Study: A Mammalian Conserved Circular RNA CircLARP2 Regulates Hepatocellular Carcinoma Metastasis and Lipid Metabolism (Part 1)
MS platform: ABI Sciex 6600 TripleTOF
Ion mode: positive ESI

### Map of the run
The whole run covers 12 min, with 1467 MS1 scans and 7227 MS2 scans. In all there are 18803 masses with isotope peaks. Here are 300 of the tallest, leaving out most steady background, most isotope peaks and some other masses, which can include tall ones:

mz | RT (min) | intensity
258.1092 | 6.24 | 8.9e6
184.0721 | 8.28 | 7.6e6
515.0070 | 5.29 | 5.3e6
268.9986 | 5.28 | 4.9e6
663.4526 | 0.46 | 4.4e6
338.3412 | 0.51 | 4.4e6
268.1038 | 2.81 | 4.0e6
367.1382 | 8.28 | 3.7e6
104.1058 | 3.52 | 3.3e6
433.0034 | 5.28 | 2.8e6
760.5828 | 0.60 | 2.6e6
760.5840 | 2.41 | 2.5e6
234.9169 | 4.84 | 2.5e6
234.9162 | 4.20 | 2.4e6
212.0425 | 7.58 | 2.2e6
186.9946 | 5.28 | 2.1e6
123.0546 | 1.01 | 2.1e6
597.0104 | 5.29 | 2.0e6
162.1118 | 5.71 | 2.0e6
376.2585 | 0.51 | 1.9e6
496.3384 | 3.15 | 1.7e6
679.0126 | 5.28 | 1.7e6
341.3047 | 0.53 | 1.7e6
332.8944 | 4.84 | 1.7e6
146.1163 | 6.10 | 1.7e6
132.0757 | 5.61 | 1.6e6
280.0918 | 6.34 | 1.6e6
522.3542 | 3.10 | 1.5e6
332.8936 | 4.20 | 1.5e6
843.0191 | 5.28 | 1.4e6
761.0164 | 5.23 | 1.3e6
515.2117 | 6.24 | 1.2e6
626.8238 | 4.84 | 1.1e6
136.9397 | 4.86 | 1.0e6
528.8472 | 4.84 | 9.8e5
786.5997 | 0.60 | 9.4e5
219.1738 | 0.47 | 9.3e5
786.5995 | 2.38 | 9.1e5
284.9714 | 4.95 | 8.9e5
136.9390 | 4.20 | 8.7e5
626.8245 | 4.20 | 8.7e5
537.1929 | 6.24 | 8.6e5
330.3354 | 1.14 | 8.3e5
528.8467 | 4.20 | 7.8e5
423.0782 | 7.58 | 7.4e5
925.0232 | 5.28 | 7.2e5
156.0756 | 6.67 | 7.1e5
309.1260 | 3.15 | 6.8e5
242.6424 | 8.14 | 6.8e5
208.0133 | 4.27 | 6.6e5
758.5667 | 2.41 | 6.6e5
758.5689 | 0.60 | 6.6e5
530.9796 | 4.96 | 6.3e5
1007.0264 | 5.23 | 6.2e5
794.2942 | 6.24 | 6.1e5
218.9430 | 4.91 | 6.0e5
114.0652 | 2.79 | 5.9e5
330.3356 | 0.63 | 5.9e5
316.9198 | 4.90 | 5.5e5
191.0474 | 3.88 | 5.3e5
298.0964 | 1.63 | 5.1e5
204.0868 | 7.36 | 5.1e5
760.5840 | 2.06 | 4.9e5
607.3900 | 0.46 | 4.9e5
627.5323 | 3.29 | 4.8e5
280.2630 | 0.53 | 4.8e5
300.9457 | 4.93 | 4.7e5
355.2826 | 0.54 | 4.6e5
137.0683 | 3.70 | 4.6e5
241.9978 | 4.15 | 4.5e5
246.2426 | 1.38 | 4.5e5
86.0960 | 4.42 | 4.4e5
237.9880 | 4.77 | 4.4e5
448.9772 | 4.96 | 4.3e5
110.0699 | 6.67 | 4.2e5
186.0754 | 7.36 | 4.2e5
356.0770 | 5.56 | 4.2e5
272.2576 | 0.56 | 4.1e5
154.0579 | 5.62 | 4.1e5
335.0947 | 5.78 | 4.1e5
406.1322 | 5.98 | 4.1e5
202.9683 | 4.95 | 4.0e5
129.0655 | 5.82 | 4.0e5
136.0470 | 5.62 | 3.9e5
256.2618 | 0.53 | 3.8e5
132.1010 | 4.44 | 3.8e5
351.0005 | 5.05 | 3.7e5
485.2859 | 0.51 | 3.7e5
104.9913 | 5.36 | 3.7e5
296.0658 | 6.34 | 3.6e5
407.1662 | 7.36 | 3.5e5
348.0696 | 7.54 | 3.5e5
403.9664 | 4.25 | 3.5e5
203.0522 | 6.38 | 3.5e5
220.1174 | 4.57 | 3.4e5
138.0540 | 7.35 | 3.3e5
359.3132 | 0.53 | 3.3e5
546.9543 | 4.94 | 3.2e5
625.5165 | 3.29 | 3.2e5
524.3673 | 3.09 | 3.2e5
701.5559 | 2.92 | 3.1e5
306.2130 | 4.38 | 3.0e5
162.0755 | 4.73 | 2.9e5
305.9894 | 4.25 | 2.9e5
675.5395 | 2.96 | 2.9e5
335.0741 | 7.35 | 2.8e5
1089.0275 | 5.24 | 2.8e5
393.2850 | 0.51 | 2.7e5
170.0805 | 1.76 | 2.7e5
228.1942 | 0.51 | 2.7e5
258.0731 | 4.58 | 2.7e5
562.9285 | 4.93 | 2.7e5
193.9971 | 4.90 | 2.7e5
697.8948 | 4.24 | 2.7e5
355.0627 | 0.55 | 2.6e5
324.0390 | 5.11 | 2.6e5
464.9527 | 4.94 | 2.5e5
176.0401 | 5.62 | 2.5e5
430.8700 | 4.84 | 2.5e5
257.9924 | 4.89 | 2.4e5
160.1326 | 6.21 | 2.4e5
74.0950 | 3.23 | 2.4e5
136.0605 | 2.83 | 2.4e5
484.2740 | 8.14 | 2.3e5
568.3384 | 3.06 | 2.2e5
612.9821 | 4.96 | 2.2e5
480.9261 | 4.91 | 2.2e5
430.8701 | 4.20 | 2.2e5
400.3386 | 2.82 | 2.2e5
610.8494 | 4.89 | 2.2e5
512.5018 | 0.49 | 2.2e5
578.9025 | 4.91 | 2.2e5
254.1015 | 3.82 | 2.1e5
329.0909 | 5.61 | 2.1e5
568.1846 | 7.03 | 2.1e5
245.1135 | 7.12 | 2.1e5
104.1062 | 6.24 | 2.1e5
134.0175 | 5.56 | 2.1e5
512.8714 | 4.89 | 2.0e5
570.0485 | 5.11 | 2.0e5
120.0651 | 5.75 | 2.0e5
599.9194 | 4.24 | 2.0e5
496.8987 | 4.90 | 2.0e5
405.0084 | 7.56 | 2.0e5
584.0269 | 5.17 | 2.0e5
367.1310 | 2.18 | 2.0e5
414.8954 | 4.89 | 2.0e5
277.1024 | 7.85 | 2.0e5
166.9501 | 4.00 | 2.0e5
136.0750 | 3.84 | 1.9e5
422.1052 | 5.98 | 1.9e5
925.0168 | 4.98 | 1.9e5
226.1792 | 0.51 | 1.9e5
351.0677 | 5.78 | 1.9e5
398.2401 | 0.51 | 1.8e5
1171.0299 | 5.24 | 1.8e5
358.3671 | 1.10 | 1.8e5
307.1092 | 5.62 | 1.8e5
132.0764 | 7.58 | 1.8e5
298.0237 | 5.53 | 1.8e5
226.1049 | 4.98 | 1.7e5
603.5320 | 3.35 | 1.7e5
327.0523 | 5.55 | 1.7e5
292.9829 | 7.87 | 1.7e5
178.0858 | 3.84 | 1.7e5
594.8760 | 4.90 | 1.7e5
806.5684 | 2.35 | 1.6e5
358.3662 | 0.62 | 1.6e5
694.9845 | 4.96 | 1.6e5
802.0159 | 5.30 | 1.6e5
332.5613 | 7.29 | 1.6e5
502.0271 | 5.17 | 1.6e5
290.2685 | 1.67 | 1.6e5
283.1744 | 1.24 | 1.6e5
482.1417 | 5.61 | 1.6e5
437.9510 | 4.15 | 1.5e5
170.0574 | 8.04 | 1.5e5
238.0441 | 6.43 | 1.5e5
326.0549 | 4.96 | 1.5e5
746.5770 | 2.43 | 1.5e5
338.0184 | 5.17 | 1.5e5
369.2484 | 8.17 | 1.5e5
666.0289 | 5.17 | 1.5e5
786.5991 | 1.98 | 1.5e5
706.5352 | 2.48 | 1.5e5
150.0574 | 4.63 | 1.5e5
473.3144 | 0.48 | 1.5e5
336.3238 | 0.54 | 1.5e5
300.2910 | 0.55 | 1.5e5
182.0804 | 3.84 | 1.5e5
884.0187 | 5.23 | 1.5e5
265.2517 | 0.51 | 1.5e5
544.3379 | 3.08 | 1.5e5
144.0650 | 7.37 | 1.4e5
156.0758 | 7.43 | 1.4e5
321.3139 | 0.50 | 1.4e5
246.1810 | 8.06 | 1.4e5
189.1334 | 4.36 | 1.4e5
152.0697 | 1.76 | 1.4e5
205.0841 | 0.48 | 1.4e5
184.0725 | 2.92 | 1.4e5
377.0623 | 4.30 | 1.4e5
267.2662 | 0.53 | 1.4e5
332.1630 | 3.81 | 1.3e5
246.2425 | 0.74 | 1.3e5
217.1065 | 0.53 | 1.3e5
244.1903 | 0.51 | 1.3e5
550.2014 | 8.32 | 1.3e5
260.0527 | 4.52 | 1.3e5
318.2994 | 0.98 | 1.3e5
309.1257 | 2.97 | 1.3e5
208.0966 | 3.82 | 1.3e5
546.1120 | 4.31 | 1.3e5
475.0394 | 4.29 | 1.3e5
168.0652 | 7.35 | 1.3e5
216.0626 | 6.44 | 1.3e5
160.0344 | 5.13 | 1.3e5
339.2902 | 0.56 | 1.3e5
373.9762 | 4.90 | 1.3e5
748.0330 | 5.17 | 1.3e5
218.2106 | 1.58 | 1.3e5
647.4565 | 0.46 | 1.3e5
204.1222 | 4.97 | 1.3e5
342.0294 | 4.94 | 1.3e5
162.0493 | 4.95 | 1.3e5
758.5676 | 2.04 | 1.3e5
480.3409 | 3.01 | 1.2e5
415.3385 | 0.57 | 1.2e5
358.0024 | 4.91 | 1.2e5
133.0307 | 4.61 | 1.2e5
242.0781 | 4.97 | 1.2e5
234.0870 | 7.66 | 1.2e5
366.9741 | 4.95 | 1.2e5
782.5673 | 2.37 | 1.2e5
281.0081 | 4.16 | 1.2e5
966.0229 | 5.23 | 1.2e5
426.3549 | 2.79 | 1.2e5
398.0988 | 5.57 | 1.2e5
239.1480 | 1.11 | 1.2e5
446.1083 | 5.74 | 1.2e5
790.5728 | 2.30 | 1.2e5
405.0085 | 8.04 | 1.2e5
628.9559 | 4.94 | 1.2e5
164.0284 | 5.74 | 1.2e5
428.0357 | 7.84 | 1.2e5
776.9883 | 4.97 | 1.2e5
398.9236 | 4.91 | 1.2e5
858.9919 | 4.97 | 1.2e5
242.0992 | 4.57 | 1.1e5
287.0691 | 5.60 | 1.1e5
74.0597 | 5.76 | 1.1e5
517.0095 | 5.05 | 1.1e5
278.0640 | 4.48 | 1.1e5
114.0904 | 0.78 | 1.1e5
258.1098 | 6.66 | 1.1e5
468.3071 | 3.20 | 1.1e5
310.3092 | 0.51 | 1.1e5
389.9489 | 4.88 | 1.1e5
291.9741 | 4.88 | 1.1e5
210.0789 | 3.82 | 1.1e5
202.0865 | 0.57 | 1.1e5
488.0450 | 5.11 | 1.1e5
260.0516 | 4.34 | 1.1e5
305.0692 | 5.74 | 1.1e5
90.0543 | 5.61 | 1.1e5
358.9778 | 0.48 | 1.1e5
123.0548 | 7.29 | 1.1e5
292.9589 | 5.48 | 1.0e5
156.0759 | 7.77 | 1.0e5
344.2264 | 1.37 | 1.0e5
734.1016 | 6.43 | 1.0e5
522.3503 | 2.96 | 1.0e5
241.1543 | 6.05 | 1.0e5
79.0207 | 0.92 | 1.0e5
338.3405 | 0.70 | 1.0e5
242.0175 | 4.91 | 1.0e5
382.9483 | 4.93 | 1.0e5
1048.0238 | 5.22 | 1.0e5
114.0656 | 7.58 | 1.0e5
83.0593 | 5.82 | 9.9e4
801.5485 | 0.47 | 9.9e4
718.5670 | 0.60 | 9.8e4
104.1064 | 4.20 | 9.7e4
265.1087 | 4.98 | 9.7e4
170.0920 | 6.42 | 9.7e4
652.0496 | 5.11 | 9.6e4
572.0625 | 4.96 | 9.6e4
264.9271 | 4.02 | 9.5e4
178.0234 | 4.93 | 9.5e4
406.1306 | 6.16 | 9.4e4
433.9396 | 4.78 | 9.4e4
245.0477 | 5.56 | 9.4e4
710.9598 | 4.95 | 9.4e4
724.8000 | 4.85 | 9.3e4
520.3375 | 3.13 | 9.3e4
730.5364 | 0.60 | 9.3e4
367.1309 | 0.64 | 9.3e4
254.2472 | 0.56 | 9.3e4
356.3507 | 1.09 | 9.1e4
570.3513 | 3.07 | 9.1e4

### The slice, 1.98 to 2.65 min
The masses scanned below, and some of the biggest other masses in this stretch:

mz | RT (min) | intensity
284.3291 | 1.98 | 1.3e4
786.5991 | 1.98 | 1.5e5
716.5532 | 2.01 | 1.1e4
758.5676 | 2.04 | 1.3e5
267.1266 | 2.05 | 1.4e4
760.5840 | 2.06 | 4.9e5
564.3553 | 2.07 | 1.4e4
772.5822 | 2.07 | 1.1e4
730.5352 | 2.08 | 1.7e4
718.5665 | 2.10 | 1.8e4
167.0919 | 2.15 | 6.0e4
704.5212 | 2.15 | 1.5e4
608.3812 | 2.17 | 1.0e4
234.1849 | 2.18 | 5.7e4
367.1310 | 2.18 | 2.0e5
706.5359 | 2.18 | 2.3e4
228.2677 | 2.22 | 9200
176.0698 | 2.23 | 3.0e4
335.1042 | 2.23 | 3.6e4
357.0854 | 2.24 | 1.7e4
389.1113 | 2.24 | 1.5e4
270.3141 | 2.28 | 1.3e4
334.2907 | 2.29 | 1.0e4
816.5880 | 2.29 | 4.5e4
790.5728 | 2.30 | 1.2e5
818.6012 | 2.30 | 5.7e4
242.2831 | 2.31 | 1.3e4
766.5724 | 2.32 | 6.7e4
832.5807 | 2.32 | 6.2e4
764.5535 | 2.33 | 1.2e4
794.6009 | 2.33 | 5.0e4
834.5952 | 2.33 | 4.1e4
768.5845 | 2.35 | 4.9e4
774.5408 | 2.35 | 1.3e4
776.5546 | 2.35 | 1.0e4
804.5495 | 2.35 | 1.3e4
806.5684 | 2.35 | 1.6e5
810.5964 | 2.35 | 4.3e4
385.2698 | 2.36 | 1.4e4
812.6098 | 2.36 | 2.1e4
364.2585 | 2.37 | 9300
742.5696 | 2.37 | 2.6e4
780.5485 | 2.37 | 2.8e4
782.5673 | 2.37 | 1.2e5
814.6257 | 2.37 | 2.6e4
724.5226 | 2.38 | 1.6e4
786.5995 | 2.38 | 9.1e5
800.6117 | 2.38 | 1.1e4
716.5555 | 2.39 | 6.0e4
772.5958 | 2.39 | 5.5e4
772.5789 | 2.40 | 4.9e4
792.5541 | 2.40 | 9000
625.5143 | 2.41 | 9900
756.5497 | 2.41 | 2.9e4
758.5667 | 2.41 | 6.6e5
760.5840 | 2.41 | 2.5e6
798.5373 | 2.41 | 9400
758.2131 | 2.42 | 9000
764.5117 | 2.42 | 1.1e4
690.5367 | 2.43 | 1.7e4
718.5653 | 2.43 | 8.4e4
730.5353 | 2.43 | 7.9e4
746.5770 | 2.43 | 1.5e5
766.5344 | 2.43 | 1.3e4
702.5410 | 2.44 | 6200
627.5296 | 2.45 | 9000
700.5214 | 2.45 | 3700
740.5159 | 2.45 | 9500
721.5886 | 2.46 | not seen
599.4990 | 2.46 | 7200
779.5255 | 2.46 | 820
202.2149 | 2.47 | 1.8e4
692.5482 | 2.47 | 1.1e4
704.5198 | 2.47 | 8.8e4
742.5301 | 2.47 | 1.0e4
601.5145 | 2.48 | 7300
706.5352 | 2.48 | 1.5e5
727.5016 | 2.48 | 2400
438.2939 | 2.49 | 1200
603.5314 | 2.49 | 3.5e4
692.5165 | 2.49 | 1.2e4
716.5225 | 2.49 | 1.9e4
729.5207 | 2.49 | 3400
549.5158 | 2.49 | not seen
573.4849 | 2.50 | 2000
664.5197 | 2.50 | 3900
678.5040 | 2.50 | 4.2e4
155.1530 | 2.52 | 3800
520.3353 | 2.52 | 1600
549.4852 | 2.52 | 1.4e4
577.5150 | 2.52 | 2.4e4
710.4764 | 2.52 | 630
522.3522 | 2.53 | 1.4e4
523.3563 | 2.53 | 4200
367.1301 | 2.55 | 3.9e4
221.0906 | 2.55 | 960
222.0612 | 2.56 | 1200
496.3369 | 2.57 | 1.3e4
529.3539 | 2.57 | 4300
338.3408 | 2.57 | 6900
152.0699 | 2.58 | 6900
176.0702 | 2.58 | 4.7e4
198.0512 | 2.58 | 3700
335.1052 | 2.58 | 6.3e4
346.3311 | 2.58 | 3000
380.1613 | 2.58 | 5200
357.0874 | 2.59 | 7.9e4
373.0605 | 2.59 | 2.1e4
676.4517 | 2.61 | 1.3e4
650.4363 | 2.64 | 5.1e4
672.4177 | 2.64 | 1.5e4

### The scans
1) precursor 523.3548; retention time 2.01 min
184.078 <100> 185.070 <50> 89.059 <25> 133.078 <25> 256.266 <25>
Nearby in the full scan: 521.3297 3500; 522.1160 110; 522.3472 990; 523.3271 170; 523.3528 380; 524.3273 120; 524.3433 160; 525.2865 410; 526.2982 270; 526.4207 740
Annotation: Best ion formula, uncertain: C26H53NO7P+. The selected precursor is its M+1 isotope peak. The spectrum may be mixed.

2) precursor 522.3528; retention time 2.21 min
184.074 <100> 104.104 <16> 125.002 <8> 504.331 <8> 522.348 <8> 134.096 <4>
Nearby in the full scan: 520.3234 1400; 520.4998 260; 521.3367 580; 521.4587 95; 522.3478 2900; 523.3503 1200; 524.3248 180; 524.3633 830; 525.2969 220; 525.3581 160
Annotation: The ion is C26H53NO7P+. Likely class: Glycerophospholipids.
Fragment ions: m/z 134.096 C9H12N+

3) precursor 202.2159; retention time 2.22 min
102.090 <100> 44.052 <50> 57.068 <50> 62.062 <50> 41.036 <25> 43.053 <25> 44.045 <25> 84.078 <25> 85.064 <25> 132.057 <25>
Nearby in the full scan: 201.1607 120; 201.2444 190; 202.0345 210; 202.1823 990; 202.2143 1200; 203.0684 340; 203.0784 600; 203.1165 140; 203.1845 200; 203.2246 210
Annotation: Best ion formula, uncertain: C12H28NO+. A better scan would help confirm this. Some main peaks are unassigned, so the spectrum may be mixed. The spectrum may be mixed.

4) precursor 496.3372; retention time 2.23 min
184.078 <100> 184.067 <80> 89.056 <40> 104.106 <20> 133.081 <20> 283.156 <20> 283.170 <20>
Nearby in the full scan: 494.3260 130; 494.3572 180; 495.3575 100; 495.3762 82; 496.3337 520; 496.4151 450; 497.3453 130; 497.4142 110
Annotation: Best ion formula, uncertain: C24H51NO7P+. Some main peaks are unassigned, so the spectrum may be mixed. The spectrum may be mixed.

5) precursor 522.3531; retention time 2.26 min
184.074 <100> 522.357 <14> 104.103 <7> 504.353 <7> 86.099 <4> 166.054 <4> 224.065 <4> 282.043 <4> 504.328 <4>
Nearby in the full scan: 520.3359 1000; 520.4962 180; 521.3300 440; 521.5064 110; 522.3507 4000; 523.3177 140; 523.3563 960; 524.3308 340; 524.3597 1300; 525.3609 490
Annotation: The ion is C26H53NO7P+. Likely class: Glycerophospholipids.

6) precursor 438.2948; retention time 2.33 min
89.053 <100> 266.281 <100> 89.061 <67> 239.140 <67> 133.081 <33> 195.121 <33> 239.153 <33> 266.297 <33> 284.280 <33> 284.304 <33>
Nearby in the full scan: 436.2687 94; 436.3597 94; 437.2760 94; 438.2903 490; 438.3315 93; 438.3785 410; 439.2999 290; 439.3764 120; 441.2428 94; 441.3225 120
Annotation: Best ion formula, uncertain: C21H45NO6P+. A better scan would help confirm this.

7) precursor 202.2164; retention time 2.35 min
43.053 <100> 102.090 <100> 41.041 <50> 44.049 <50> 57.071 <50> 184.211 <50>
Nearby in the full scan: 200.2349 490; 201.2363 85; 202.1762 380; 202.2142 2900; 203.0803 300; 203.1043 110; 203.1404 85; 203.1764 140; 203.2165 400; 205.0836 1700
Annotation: Best ion formula, uncertain: C12H28NO+. Some main peaks are unassigned, so the spectrum may be mixed.

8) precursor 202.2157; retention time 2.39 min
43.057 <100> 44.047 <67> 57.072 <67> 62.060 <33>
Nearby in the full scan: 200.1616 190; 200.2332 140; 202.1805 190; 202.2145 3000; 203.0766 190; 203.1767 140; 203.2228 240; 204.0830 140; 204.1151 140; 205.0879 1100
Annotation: The ion is C12H28NO+. A better scan would help confirm this. Some main peaks are unassigned, so the spectrum may be mixed.

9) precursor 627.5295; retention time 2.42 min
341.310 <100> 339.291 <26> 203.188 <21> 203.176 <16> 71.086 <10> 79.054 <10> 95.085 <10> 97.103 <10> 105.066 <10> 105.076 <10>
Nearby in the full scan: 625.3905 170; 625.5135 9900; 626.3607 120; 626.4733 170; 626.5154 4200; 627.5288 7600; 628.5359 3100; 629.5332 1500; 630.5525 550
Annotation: By mass alone: 95.085 C7H11+, 79.054 C6H7+, 71.086 C5H11+. No formula scored well. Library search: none.

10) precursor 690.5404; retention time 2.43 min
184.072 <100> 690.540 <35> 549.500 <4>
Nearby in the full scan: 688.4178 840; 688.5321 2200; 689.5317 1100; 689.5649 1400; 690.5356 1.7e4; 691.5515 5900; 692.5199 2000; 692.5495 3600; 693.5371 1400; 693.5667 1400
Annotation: ether phosphatidylcholine; PC O-30:1; C38H76NO7P; [M+H]+.
Fragment ions: m/z 184.072 C5H15NO4P+; m/z 690.540 C38H77NO7P+ (precursor)

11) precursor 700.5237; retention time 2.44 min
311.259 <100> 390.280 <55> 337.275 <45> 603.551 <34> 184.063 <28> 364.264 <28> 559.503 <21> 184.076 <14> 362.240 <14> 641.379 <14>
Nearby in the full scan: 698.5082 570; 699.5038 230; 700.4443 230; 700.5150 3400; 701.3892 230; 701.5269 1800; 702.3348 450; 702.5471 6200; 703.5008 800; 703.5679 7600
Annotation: The ion is C39H75NO7P+. Likely class: Glycerophospholipids.
Fragment ions: m/z 184.076 C12H10NO+; m/z 311.259 C19H35O3+; m/z 337.275 C21H37O3+; m/z 364.264 C25H34NO+

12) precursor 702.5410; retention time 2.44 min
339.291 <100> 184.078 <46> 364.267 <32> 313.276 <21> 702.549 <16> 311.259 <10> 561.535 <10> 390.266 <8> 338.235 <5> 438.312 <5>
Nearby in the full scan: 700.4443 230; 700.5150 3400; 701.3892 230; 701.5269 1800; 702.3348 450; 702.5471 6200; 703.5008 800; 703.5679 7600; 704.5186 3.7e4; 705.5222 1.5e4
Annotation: The ion is C39H77NO7P+. Likely class: Glycerophospholipids.
Fragment ions: m/z 311.259 C19H35O3+; m/z 339.291 C21H39O3+; m/z 561.535 C34H74O3P+; m/z 702.549 C39H77NO7P+ (precursor)

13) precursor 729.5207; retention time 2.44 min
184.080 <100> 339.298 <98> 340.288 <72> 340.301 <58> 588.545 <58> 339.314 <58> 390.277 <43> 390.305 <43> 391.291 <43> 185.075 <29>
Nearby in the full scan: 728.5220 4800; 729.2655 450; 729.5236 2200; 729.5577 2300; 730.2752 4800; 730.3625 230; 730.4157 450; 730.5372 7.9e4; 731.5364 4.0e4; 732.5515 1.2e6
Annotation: Best ion formula, uncertain: C40H75NO8P+. The selected precursor is its M+1 isotope peak. The spectrum may be mixed.

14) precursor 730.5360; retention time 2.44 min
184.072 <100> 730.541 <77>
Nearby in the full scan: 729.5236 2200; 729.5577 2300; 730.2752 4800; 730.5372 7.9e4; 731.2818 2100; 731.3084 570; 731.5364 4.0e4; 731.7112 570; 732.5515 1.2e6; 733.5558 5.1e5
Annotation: The ion is C40H77NO8P+. Likely class: Glycerophospholipids.
Fragment ions: m/z 184.072 C5H15NO4P+; m/z 730.541 C40H77NO8P+ (precursor)

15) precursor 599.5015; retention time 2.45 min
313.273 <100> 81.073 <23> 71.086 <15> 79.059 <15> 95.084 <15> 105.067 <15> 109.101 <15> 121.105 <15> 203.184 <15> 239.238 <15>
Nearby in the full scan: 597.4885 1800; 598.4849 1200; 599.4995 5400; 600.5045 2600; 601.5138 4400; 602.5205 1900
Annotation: Best ion formula, uncertain: C37H68NaO4+. Another ion of the same compound would help confirm this.
Fragment ions: m/z 71.086 C5H11+; m/z 109.101 C8H13+; m/z 239.238 C16H31O+; m/z 313.273 C19H37O3+

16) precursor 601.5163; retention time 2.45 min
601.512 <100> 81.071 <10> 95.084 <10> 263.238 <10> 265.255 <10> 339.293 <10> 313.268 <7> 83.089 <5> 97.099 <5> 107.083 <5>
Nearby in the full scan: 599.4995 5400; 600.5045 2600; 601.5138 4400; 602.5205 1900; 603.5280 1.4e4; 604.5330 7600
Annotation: Best ion formula, uncertain: C39H69O4+.

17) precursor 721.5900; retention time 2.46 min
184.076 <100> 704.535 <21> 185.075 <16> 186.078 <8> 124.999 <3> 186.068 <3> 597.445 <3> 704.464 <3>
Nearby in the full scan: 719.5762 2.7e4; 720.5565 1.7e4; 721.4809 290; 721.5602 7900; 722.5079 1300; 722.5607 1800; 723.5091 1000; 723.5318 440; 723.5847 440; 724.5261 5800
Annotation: C39H82N2O7P+; most likely C39H81N2O7P as [M+H]+. No structure assigned.
Fragment ions: m/z 184.076 C12H10NO+

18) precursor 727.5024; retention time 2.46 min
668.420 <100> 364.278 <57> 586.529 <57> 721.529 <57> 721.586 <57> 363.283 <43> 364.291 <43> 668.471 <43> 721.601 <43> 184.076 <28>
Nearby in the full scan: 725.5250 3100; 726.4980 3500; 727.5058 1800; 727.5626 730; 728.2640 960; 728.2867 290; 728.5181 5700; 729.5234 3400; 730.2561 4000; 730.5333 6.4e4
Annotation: Best ion formula, uncertain: C39H72N2O8P+. Another ion of the same compound would help confirm this.

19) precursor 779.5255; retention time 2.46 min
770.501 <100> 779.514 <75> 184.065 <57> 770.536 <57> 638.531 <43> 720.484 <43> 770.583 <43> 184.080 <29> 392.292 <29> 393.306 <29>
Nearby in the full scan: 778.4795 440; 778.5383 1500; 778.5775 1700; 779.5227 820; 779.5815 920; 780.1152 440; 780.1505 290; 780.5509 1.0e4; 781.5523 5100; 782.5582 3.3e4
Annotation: Best ion formula, uncertain: C41H77N2NaO8P+. Another ion of the same compound would help confirm this. The spectrum may be mixed.

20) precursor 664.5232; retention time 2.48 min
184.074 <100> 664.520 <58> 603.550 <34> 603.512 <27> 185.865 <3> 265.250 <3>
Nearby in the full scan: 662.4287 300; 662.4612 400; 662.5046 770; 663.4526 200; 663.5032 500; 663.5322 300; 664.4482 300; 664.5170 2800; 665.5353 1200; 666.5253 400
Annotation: Lipid: PC O-28:0 (C36H74NO7P, [M+H]+).
Fragment ions: m/z 603.512 C35H72O5P+ loss of CH3NO2; m/z 664.520 C36H75NO7P+ (precursor)

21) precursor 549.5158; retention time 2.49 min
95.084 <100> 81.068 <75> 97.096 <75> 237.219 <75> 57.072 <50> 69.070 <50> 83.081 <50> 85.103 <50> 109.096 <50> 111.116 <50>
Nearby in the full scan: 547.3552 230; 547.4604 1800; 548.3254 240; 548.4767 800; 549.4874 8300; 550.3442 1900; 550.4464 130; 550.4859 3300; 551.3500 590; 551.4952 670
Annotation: By mass alone: 111.116 C8H15+, 69.070 C5H9+. No formula scored well. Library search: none.

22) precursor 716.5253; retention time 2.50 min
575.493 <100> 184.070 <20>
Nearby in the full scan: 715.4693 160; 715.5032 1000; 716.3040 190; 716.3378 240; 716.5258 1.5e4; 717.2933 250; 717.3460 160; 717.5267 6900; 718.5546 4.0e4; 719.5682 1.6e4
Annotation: The ion is C39H75NO8P+. Likely class: Glycerophospholipids.

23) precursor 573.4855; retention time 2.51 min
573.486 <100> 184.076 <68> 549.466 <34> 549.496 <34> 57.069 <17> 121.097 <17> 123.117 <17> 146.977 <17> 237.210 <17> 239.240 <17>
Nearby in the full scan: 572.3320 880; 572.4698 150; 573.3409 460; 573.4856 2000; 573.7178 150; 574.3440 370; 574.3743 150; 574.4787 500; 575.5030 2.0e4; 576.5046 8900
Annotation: By mass alone: 123.117 C9H15+, 57.069 C4H9+. No formula scored well. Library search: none.

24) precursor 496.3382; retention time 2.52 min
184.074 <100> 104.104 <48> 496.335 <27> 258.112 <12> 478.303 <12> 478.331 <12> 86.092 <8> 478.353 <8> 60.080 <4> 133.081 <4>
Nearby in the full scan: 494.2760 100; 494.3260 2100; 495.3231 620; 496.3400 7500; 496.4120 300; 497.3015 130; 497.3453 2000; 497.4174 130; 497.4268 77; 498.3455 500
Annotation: LPC 16:0, C24H50NO7P, [M+H]+ (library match).
Fragment ions: m/z 60.080 C3H10N+; m/z 478.331 C24H49NO6P+ loss of H2O; m/z 496.335 C24H51NO7P+ (precursor)

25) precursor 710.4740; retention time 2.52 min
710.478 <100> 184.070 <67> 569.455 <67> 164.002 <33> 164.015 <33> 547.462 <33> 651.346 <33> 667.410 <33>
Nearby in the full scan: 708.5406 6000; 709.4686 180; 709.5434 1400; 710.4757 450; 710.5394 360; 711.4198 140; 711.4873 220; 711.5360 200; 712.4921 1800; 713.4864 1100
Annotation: Best ion formula, uncertain: C39H69NO8P+. The spectrum may be mixed.

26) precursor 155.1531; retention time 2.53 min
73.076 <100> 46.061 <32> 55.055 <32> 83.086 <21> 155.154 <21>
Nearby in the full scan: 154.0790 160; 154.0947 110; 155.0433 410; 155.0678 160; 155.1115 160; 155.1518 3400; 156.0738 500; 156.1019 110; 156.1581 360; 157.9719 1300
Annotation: C9H19N2+; most likely C9H18N2 as [M+H]+. No structure assigned. Likely class: Organonitrogen compounds.
Candidates for C9H18N2 [M+H]+, with the chance of each: N'-cyclohexyl-N,N-dimethylmethanimidamide, CN(C)C=NC1CCCCC1: 0.46; something else: 0.54
Fragment ions: m/z 55.055 C4H7+; m/z 73.076 C3H9N2+ loss of C6H10; m/z 83.086 C6H11+ loss of C3H8N2; m/z 155.154 C9H19N2+ (precursor)

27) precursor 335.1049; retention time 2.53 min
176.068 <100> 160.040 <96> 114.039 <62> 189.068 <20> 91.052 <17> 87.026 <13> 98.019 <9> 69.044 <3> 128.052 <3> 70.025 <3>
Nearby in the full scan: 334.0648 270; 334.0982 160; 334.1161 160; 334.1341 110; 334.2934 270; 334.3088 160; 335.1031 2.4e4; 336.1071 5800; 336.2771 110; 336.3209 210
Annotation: Penicillin G, C16H18N2O4S, [M+H]+, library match (level 2). SMILES CC1(C)SC2C(N=C(O)Cc3ccccc3)C(=O)N2C1C(=O)O. Compound class: Organic acids and derivatives > Carboxylic acids and derivatives.
Fragment ions: m/z 69.044 C3H5N2+; m/z 87.026 C4H7S+; m/z 128.052 C6H10NS+; m/z 160.040 C9H6NO2+

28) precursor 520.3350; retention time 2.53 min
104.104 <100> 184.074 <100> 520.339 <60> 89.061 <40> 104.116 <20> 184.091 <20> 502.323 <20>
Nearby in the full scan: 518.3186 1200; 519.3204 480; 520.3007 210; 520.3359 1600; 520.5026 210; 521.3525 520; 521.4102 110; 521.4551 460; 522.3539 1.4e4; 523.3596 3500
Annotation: The ion is C26H51NO7P+. A better scan would help confirm this.

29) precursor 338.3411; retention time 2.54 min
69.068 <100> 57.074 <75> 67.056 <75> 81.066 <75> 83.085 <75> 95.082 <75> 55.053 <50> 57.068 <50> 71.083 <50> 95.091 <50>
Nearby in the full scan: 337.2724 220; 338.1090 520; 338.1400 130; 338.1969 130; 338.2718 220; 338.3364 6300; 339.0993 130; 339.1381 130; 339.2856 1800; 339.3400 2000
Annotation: The ion is C22H44NO+. Some main peaks are unassigned, so the spectrum may be mixed.

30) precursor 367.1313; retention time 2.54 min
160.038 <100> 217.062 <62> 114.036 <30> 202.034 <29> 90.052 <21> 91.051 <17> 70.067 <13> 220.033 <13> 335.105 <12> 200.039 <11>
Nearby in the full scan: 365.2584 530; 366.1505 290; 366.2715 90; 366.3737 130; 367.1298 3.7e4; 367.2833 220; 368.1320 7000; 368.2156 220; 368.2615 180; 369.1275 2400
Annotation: [M+H]+ of C17H22N2O5S; a weak lead is COC(=O)C(NC(=O)Cc1ccccc1)C1NC(C(=O)O)C(C)(C)S1 or something close to it.
Candidates for C17H22N2O5S [M+H]+, with the chance of each: COC(=O)C(NC(=O)Cc1ccccc1)C1NC(C(=O)O)C(C)(C)S1: 0.29; something else: 0.71
Fragment ions: m/z 91.051 C2H7N2O2+; m/z 160.038 C9H6NO2+; m/z 217.062 C11H9N2O3+; m/z 335.105 C16H19N2O4S+ loss of CH4O

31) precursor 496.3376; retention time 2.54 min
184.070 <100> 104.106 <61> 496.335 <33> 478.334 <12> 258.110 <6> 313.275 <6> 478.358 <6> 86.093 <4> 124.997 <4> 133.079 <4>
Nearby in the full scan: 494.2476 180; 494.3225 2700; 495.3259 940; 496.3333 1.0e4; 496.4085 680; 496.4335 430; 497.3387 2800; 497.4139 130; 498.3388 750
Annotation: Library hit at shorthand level: LPC 16:0 | C24H50NO7P | [M+H]+. Belongs to lysophosphatidylcholine.
Fragment ions: m/z 104.106 C5H14NO+; m/z 496.335 C24H51NO7P+ (precursor)

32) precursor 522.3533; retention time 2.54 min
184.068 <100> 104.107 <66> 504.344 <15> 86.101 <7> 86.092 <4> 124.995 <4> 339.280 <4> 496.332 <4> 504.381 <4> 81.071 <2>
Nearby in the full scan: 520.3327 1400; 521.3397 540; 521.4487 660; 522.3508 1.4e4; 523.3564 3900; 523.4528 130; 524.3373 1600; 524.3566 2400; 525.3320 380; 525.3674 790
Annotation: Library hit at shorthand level: LPC 18:1 | C26H52NO7P | [M+H]+.
Fragment ions: m/z 104.107 C5H14NO+; m/z 504.344 C26H51NO6P+ loss of H2O

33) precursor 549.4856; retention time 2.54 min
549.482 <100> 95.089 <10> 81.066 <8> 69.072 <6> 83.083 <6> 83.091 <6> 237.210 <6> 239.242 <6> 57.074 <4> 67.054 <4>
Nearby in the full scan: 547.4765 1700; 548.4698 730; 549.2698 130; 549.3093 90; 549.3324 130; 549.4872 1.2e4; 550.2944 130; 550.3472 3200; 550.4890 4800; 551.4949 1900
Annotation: Best ion formula, uncertain: C35H65O4+. A better scan would help confirm this.

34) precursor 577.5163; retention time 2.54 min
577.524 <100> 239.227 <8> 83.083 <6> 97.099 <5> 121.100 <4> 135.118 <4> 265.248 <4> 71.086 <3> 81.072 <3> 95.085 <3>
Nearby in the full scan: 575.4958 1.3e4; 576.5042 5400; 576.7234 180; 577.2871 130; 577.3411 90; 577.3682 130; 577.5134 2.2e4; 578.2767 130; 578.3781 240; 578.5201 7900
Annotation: By mass alone: 95.085 C7H11+, 71.086 C5H11+. No formula scored well. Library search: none.

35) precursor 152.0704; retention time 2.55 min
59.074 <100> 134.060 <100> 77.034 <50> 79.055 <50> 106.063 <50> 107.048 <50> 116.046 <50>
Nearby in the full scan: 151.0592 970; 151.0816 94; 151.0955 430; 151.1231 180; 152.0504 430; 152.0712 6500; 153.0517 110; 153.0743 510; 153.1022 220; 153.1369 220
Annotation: The ion is C8H10NO2+.

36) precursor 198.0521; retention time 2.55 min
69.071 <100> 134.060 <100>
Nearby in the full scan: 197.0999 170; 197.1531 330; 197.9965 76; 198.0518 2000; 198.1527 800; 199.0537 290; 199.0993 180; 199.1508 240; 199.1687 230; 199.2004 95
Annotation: C10H9NNaO2+; most likely C10H9NO2 as [M+Na]+. No structure assigned. Another ion of the same compound would help confirm this.
Fragment ions: m/z 134.060 C8H8NO+ loss of C2HNaO

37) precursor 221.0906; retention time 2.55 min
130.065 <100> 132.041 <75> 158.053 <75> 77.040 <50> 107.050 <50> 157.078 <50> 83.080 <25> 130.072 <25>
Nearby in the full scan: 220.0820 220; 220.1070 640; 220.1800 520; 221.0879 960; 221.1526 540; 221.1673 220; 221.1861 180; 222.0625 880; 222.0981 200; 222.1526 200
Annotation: By mass alone: 130.065 C9H8N+, 107.050 C7H7O+. Commonly read as 130.065 (indole methylene), though other structures fit. No formula scored well. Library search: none. The spectrum may be mixed.

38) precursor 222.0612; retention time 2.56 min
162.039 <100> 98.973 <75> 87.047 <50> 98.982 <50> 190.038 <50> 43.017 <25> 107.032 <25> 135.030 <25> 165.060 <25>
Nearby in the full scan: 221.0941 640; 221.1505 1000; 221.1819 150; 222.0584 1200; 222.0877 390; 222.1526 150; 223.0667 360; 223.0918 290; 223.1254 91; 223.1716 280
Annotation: Losses from the precursor: C2H4O2 to 162.039. By mass alone: 43.017 C2H3O+. No formula scored well. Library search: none.

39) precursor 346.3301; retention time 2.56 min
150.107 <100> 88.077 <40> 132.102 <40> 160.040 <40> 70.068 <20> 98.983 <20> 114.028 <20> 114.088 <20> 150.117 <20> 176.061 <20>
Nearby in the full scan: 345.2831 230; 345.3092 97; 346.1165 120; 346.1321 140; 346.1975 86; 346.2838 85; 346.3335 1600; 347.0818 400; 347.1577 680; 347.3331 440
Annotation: Best ion formula, uncertain: C20H44NO3+. Some main peaks are unassigned, so the spectrum may be mixed.

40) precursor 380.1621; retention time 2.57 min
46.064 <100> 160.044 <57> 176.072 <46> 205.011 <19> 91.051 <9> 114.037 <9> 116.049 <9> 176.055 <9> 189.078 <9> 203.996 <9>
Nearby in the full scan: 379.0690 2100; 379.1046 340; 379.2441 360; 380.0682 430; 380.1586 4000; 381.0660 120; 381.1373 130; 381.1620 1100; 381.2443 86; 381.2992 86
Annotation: By mass alone: 116.049 C8H6N+, 46.064 C2H8N+. No formula scored well. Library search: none.

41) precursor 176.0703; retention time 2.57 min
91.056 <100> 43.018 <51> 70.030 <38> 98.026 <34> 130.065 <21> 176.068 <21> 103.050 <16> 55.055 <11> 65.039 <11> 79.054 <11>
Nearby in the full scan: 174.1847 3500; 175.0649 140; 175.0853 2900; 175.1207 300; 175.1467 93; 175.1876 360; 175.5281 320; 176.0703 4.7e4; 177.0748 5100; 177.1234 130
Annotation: Elutes with scan 36, and the two masses fit one molecule, C10H9NO2, as [M+Na]+ there and [M+H]+ here. So this ion is probably C10H10NO2+.

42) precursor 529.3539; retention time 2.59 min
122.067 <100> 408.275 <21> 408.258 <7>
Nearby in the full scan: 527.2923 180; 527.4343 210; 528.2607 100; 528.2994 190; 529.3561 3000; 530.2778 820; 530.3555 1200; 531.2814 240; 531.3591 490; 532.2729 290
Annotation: Best ion formula, uncertain: C30H49N4O2S+. A better scan would help confirm this. Some main peaks are unassigned, so the spectrum may be mixed.

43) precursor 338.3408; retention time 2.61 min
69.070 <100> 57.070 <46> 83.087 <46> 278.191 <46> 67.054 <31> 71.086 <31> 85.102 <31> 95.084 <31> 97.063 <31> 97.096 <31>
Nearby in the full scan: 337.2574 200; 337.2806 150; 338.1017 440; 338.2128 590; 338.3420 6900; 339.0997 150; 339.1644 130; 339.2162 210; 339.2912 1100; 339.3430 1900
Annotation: Best ion formula, uncertain: C22H44NO+. Some main peaks are unassigned, so the spectrum may be mixed.

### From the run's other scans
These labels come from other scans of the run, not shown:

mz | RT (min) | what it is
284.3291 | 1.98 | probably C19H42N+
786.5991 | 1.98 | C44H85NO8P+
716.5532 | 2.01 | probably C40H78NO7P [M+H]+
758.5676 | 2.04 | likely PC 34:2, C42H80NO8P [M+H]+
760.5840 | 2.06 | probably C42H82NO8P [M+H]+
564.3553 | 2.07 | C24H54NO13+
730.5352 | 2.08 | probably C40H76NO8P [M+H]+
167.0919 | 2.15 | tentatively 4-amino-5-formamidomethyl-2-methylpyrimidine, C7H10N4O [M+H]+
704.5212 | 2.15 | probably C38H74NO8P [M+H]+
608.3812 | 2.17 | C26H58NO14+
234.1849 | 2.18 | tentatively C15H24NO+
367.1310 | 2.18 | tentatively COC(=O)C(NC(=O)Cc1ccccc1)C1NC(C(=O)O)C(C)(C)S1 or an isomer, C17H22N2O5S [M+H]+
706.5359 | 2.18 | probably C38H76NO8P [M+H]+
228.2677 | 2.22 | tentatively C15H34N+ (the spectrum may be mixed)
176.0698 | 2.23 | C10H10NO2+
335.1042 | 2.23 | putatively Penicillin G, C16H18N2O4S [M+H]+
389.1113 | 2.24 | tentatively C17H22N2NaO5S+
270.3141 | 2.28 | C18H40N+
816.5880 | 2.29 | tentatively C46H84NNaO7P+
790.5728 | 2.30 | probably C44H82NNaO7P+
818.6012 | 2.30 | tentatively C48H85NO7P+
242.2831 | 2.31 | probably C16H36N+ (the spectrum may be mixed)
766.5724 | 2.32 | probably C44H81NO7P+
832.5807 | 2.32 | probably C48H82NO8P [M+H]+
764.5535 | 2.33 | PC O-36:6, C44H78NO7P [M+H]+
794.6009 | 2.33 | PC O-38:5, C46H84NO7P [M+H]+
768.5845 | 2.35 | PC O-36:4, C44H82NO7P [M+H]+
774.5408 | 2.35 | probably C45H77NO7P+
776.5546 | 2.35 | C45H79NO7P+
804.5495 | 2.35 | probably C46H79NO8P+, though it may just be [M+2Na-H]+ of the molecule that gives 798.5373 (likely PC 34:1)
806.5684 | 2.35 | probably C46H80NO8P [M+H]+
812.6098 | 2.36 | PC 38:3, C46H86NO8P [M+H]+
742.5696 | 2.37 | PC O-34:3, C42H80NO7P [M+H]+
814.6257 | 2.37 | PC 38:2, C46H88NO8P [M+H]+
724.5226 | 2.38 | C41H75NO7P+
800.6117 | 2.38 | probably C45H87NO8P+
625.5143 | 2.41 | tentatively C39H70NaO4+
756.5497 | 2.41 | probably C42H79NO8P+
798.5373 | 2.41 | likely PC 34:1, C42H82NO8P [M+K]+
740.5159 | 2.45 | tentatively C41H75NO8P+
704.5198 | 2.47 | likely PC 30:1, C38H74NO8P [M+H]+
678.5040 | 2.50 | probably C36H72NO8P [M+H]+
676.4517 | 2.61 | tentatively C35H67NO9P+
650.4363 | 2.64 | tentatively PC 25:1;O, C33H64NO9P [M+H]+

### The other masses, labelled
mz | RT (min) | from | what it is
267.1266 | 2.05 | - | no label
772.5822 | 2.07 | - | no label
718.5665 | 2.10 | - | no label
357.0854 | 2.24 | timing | probably [M+Na]+ of the molecule that gives 335.1042 (putatively Penicillin G)
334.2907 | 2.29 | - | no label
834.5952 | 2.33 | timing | probably [M+Na]+ of the molecule that gives 812.6098 (PC 38:3)
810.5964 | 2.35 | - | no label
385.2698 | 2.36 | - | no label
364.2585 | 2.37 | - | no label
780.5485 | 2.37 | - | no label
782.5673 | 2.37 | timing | probably [M+Na]+ of the molecule that gives 798.5373 (likely PC 34:1)
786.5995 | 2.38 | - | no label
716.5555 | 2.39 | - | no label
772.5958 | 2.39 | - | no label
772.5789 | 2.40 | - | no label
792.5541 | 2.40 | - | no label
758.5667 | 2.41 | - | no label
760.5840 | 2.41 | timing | probably [M+H]+ of the molecule that gives 798.5373 (likely PC 34:1)
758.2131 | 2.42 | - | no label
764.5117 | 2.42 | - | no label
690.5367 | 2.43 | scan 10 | PC O-30:1, C38H76NO7P [M+H]+
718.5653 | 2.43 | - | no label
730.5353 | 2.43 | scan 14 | C40H77NO8P+
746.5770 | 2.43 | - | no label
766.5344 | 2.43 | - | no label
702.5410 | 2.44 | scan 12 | C39H77NO7P+
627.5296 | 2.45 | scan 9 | no label
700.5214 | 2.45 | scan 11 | C39H75NO7P+
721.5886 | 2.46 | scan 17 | probably C39H81N2O7P [M+H]+ (not in the survey scan, so doubtful)
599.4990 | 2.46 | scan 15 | tentatively C37H68NaO4+
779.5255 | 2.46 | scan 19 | tentatively C41H77N2NaO8P+ (the spectrum may be mixed)
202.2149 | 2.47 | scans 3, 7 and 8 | tentatively C12H28NO+ (the spectrum may be mixed)
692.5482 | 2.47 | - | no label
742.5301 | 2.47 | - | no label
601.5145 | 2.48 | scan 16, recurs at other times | tentatively C39H69O4+ (perhaps background, or a peak's tail)
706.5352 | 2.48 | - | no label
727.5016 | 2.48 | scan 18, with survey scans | probably an isotope peak of 726.5013, and not the ion that its scan alone suggests
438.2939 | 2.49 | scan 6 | tentatively C21H45NO6P+
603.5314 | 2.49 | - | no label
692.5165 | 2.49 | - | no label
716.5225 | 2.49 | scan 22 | C39H75NO8P+
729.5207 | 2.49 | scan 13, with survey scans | probably an isotope peak of 728.5159
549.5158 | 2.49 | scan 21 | no label
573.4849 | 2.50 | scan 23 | no label
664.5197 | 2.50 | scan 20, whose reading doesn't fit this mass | no label
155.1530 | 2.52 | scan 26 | probably C9H18N2 [M+H]+
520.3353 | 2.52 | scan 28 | probably C26H51NO7P+
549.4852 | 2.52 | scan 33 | tentatively C35H65O4+
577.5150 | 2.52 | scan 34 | no label
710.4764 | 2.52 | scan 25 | tentatively C39H69NO8P+ (the spectrum may be mixed)
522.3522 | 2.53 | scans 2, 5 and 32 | putatively LPC 18:1, C26H52NO7P [M+H]+
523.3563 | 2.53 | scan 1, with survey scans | probably an isotope peak of 522.3522
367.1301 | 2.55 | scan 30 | tentatively COC(=O)C(NC(=O)Cc1ccccc1)C1NC(C(=O)O)C(C)(C)S1 or an isomer, C17H22N2O5S [M+H]+
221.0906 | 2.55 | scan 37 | no label
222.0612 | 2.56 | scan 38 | no label
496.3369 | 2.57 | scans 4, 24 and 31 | putatively LPC 16:0, C24H50NO7P [M+H]+
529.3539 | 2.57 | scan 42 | tentatively C30H49N4O2S+ (the spectrum may be mixed)
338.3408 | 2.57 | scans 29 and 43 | probably C22H44NO+ (the spectrum may be mixed)
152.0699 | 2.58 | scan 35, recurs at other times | probably C8H10NO2+ (perhaps background, or a peak's tail)
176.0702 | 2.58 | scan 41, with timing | probably [M+H]+ of the molecule that gives 198.0512 (C10H9NO2)
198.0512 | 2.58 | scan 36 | probably C10H9NO2 [M+Na]+
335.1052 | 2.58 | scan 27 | putatively Penicillin G, C16H18N2O4S [M+H]+
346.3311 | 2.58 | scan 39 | tentatively C20H44NO3+ (the spectrum may be mixed)
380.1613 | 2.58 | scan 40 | no label
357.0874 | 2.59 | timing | probably [M+Na]+ of the molecule that gives 335.1052 (putatively Penicillin G)
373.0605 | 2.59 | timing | probably [M+K]+ of the molecule that gives 335.1052 (putatively Penicillin G)
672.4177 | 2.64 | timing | probably [M+Na]+ of the molecule that gives 650.4363 (tentatively PC 25:1;O)

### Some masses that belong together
- At 2.23 min, 2 masses probably come from one molecule, putatively Penicillin G (C16H18N2O4S): 335.1042 [M+H]+ and 357.0854 [M+Na]+.
- At 2.36 min, 2 masses probably come from one molecule, PC 38:3 (C46H86NO8P): 812.6098 [M+H]+ and 834.5952 [M+Na]+.
- At 2.41 min, 3 masses probably come from one molecule, likely PC 34:1 (C42H82NO8P): 798.5373 [M+K]+, 760.5840 [M+H]+ and 782.5673 [M+Na]+.
- At 2.58 min, 3 masses probably come from one molecule, putatively Penicillin G (C16H18N2O4S): 335.1052 [M+H]+, 357.0874 [M+Na]+ and 373.0605 [M+K]+.
- At 2.58 min, 2 masses probably come from one molecule, C10H9NO2: 198.0512 [M+Na]+ and 176.0702 [M+H]+.
- At 2.64 min, 2 masses probably come from one molecule, tentatively PC 25:1;O (C33H64NO9P): 650.4363 [M+H]+ and 672.4177 [M+Na]+.